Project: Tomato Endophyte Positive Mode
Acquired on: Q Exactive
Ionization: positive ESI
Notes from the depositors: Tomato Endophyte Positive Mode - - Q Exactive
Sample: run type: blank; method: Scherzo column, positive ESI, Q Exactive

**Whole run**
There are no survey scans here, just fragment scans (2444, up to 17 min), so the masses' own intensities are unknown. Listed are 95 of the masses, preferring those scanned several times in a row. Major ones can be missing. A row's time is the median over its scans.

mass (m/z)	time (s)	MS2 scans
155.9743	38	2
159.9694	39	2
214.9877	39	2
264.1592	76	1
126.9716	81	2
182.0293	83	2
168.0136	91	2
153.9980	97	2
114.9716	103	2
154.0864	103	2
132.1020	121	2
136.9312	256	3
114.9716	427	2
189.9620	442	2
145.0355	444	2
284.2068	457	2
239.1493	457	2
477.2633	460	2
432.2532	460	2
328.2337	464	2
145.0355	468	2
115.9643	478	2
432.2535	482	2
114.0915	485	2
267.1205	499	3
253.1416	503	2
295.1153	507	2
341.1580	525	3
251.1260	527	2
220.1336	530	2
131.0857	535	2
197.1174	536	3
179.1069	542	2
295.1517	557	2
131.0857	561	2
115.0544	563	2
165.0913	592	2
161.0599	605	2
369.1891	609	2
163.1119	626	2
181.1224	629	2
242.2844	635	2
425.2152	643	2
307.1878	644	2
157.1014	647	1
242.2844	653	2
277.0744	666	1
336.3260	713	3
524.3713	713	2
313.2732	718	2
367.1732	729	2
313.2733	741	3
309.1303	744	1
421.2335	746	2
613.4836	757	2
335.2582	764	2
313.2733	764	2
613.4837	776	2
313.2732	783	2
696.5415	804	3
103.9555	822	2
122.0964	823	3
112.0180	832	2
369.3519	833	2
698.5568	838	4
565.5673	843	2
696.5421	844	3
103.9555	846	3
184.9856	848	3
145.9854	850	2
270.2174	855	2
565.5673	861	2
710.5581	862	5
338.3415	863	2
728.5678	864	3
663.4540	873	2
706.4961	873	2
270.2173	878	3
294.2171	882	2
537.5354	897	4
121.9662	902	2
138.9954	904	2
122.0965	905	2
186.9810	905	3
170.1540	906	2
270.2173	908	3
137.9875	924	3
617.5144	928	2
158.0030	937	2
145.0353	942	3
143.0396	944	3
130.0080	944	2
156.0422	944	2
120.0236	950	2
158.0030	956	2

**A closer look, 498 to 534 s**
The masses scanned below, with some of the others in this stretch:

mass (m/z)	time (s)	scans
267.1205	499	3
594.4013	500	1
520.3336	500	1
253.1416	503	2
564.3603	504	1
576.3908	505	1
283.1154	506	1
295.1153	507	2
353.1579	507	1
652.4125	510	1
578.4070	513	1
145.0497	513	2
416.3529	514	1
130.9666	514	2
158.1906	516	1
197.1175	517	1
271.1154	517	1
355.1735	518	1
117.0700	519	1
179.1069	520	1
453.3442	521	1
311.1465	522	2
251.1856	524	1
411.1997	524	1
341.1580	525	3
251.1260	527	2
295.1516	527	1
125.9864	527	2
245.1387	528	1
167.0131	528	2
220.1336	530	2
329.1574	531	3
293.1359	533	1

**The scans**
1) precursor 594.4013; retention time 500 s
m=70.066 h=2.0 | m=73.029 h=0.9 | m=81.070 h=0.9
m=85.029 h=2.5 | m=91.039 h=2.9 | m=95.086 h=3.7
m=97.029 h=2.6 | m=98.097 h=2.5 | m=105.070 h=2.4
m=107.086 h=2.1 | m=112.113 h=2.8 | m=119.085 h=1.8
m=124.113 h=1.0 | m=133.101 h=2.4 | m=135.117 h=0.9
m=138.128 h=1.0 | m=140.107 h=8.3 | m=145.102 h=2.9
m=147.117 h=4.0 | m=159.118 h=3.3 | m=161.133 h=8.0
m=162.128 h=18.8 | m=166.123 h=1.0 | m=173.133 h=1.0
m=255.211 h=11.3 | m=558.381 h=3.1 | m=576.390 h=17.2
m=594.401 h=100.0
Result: The ion is C33H56NO8+. Estimated probability 1.00. Likely class: Steroids and steroid derivatives.

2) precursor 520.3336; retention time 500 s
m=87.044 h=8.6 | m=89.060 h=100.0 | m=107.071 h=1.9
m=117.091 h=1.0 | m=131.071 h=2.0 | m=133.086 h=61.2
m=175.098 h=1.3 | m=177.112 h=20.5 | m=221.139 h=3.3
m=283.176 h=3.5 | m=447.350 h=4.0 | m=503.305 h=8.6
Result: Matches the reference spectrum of undecaethylene glycol. Formula C22H46O12, ion [M+NH4]+, structure OCCOCCOCCOCCOCCOCCOCCOCCOCCOCCOCCO. Class: Organic oxygen compounds / Organooxygen compounds.

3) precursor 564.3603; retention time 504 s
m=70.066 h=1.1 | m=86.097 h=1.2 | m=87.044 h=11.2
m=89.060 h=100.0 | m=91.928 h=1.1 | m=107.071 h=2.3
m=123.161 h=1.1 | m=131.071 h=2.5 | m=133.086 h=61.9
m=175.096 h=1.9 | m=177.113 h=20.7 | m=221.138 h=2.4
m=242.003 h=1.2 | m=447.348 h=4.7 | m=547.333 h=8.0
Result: C24H50O13, seen as [M+NH4]+. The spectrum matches dodecaethylene glycol, OCCOCCOCCOCCOCCOCCOCCOCCOCCOCCOCCOCCO (MSI level 2). Class: Organic oxygen compounds / Organooxygen compounds.

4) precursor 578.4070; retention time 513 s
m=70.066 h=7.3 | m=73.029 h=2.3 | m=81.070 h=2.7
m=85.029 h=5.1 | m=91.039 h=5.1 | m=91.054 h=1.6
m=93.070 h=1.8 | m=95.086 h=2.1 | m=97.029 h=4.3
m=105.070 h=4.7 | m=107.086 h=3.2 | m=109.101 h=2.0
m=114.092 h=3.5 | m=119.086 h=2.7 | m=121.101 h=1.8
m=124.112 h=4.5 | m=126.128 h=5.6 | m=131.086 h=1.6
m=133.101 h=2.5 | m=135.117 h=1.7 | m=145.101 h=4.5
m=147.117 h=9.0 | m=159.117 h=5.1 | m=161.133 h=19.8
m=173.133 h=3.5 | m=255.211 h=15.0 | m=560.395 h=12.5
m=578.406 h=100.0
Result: Ion C33H56NO7+, likely [M+H]+ of C33H55NO7; structure open. Estimated probability 0.99. Likely class: Steroids and steroid derivatives.
Ranked candidates for C33H55NO7 [M+H]+:
CC1CCC2(NC1)OC1CC3C4CCC5CC(OC6OC(CO)C(O)C(O)C6O)CCC5(C)C4CCC3(C)C1C2C 0.46
other 0.54

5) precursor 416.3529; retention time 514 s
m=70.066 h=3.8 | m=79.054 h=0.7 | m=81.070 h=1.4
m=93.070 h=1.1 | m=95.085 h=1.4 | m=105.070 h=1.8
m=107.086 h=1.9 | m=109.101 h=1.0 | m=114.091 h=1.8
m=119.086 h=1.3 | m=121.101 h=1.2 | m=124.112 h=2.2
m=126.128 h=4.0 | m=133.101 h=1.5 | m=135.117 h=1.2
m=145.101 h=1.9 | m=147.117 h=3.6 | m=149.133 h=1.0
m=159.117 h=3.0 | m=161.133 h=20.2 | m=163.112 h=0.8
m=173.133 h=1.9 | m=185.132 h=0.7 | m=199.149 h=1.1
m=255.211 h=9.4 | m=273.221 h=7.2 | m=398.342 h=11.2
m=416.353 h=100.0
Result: [M+H]+ of Tomatidine (C27H45NO2); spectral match. CC1CCC2(NC1)OC1CC3C4CCC5CC(O)CCC5(C)C4CCC3(C)C1C2C. (Steroids and steroid derivatives)

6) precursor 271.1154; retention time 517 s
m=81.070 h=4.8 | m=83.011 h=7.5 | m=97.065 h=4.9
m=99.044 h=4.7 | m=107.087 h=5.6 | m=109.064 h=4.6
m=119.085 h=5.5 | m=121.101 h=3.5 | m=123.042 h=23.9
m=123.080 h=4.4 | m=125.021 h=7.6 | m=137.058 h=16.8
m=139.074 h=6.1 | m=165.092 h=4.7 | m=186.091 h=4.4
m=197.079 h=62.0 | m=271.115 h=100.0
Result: Ion formula probably C11H20NaO6+. Estimated probability 0.52.

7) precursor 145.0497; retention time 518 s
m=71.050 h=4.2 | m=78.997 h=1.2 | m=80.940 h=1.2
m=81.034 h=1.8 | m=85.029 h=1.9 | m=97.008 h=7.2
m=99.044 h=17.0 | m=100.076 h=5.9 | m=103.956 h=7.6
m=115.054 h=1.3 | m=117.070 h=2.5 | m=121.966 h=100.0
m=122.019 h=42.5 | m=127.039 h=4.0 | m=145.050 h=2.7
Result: Mass differences fit CH2O2 to 99.044. The ion is C6H9O4+. This scan alone may not settle the call. Some main peaks are unassigned, so the spectrum may be mixed.

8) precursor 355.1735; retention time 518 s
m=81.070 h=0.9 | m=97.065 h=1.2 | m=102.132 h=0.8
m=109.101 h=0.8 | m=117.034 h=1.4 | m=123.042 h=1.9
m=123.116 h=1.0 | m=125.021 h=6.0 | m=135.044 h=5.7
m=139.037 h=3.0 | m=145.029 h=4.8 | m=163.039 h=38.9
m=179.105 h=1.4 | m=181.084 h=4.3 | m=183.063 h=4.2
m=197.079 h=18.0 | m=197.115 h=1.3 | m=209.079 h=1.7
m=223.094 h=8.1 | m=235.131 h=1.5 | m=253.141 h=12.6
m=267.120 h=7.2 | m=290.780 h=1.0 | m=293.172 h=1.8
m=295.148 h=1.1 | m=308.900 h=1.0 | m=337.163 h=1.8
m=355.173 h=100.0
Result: Formula: undetermined. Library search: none.

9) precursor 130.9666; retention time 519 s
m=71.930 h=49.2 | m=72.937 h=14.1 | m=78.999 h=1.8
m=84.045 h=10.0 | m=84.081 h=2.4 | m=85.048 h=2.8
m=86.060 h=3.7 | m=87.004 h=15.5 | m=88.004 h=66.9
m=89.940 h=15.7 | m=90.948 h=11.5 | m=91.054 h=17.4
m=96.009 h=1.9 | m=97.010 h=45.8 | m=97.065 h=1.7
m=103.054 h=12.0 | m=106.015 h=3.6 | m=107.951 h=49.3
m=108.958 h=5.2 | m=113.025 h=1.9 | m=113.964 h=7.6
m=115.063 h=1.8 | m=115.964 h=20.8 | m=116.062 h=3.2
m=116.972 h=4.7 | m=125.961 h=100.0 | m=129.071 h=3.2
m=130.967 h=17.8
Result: Reads as inorganic or metal-containing ion. Estimated probability 0.80.

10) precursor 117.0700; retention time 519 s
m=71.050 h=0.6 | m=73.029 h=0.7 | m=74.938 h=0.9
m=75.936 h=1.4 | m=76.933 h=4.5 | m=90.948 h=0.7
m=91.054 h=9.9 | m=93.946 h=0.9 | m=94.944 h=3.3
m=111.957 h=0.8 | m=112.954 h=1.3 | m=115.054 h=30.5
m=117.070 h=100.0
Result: The ion is C9H9+.

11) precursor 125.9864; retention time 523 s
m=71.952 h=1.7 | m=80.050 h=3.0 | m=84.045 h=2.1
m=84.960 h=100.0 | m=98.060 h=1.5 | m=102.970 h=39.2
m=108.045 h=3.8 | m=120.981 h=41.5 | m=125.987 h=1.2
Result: Reads as calcium adduct ion (CaC3H4NO2+). Estimated probability 0.65.

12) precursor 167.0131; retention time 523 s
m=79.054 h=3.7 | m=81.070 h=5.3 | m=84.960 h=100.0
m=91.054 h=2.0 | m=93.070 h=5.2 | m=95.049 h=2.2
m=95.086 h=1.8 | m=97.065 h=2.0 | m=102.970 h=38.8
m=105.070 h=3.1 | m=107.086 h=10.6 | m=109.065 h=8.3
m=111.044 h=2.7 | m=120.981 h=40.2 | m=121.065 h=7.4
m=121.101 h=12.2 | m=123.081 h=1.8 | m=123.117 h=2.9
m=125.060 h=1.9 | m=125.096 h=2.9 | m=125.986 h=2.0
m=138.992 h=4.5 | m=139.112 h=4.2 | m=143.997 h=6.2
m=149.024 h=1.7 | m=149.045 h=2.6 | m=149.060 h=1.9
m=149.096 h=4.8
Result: Reads as inorganic or metal-containing ion. This scan alone may not settle the call. Estimated probability 0.78.

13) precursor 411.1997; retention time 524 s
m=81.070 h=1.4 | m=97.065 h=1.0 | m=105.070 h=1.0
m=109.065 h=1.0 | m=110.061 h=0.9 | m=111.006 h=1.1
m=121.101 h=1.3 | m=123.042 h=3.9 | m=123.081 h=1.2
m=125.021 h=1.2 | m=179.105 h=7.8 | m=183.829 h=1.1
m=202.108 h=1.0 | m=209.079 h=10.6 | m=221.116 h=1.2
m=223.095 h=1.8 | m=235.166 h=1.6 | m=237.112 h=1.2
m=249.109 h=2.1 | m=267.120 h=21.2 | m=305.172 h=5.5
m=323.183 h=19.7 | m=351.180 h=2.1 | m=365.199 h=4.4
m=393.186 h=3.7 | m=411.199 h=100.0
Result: Ion C19H32NaO8+, likely [M+Na]+ of C19H32O8; structure open. Estimated probability 0.83.

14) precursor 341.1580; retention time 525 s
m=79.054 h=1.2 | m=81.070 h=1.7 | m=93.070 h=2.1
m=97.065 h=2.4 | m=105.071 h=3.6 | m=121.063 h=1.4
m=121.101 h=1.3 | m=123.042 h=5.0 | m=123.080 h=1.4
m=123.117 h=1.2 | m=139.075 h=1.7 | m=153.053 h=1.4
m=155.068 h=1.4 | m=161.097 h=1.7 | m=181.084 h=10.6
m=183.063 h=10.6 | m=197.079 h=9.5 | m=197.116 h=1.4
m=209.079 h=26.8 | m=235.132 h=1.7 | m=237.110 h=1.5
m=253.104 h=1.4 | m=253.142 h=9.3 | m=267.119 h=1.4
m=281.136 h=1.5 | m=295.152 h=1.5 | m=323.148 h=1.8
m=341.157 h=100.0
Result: Ion formula probably C15H26NaO7+. Estimated probability 0.60.

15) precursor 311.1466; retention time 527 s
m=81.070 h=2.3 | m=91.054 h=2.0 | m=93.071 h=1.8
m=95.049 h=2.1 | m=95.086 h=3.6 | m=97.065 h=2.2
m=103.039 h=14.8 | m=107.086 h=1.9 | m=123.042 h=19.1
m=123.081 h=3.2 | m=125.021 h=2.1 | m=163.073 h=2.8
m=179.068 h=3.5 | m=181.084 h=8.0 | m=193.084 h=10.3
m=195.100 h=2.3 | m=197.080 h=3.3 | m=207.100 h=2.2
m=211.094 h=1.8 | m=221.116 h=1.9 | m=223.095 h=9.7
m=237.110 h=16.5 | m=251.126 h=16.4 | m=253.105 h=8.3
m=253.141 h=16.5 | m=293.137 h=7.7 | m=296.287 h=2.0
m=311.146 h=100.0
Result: Mass differences fit H2O to 293.137, C2H4O2 to 251.126. Ion C14H24NaO6+, likely [M+Na]+ of C14H24O6; structure open. Estimated probability 0.85.

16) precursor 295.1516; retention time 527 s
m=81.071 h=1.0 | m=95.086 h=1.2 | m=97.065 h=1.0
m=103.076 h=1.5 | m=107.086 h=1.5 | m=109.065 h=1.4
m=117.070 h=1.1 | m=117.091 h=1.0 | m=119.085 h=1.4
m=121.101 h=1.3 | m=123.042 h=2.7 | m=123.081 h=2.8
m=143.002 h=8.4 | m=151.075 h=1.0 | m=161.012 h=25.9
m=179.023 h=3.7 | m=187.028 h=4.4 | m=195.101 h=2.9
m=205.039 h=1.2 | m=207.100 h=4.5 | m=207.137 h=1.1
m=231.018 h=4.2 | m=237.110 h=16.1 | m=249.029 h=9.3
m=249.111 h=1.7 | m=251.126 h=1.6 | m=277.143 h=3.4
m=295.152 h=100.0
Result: Ion formula probably C14H24NaO5+. This scan alone may not settle the call.

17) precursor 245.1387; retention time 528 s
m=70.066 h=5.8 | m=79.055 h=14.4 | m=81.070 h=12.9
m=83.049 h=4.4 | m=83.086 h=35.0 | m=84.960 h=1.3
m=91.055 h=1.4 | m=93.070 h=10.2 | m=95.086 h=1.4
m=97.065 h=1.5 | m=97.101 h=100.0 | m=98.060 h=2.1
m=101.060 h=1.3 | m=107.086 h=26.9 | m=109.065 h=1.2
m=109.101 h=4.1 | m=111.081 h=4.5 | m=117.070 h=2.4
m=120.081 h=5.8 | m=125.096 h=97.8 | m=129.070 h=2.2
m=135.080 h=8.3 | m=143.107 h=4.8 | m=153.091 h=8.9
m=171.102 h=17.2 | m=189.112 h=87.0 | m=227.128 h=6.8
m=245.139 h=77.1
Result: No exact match. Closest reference: Diethyl 2-methyl-3-oxosuccinate, CCOC(=O)C(=O)C(C)C(=O)OCC ([M+H]+ 203.0914), shifted by +42.0470 (+C3H6). (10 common, 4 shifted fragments) So [M+H]+ of C12H20O5. The formula is firmer than the structure.

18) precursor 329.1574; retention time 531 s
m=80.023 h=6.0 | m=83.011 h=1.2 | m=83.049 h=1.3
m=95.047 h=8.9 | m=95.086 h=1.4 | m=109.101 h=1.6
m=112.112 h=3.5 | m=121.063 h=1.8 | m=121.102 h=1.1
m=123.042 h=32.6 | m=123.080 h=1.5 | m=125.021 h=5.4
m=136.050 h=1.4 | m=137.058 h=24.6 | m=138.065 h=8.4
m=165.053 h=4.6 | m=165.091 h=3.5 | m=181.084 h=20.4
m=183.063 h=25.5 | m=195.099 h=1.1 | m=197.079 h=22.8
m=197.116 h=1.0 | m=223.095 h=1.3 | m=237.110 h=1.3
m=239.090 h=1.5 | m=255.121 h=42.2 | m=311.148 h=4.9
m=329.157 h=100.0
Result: Mass differences fit H2O to 311.148. Ion C14H26NaO7+, likely [M+Na]+ of C14H26O7; structure open. Estimated probability 0.82.

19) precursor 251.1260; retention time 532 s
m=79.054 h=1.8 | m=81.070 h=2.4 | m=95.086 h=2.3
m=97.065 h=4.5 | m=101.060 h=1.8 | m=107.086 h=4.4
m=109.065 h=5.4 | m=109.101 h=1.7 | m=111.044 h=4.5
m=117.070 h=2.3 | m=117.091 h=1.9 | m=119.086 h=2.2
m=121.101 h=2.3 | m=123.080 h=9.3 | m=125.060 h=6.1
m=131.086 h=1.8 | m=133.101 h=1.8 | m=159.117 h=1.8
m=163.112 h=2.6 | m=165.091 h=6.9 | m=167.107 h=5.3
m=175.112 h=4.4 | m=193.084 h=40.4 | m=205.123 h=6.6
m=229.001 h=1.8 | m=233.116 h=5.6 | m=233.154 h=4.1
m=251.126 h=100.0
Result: Mass differences fit H2O to 233.116. Ion formula probably C12H20NaO4+. This ion alone may not settle the call. Estimated probability 0.69.

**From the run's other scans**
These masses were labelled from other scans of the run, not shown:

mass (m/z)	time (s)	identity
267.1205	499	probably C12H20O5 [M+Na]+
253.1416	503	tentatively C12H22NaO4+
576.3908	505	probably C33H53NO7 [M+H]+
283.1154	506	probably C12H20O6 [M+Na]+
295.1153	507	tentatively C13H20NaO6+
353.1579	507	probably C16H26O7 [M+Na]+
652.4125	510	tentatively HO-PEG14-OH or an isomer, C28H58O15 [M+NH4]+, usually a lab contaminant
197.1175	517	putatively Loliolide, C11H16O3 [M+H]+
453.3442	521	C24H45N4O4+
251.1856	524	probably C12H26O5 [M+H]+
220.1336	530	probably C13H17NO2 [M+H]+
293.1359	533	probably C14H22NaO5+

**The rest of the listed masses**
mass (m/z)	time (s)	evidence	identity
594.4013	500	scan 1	C33H56NO8+
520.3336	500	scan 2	putatively undecaethylene glycol, C22H46O12 [M+NH4]+, usually a lab contaminant
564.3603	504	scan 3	putatively dodecaethylene glycol, C24H50O13 [M+NH4]+, usually a lab contaminant
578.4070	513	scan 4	probably C33H55NO7 [M+H]+
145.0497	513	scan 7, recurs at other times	probably C6H9O4+ (the spectrum may be mixed) (perhaps background, or a peak's tail)
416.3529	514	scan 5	putatively Tomatidine, C27H45NO2 [M+H]+
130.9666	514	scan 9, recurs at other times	probably an inorganic or metal-containing ion (perhaps background, or a peak's tail)
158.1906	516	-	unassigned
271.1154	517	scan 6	tentatively C11H20NaO6+
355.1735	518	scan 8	unassigned
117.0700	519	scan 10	probably C9H9+
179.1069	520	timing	probably [M+H-H2O]+ of the molecule that gives 197.1175 (putatively Loliolide)
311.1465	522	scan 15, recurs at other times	probably C14H24O6 [M+Na]+ (perhaps background, or a peak's tail)
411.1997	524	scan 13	probably C19H32O8 [M+Na]+
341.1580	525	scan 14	tentatively C15H26NaO7+
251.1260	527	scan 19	tentatively C12H20NaO4+
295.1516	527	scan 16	tentatively C14H24NaO5+
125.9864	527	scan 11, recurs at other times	probably a calcium adduct ion (perhaps background, or a peak's tail)
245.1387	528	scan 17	probably C12H20O5 [M+H]+
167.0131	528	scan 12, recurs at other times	probably an inorganic or metal-containing ion (perhaps background, or a peak's tail)
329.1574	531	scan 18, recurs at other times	probably C14H26O7 [M+Na]+ (perhaps background, or a peak's tail)

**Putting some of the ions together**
- At 517 s, 2 masses probably come from one molecule, putatively Loliolide (C11H16O3): 197.1175 [M+H]+ and 179.1069 [M+H-H2O]+.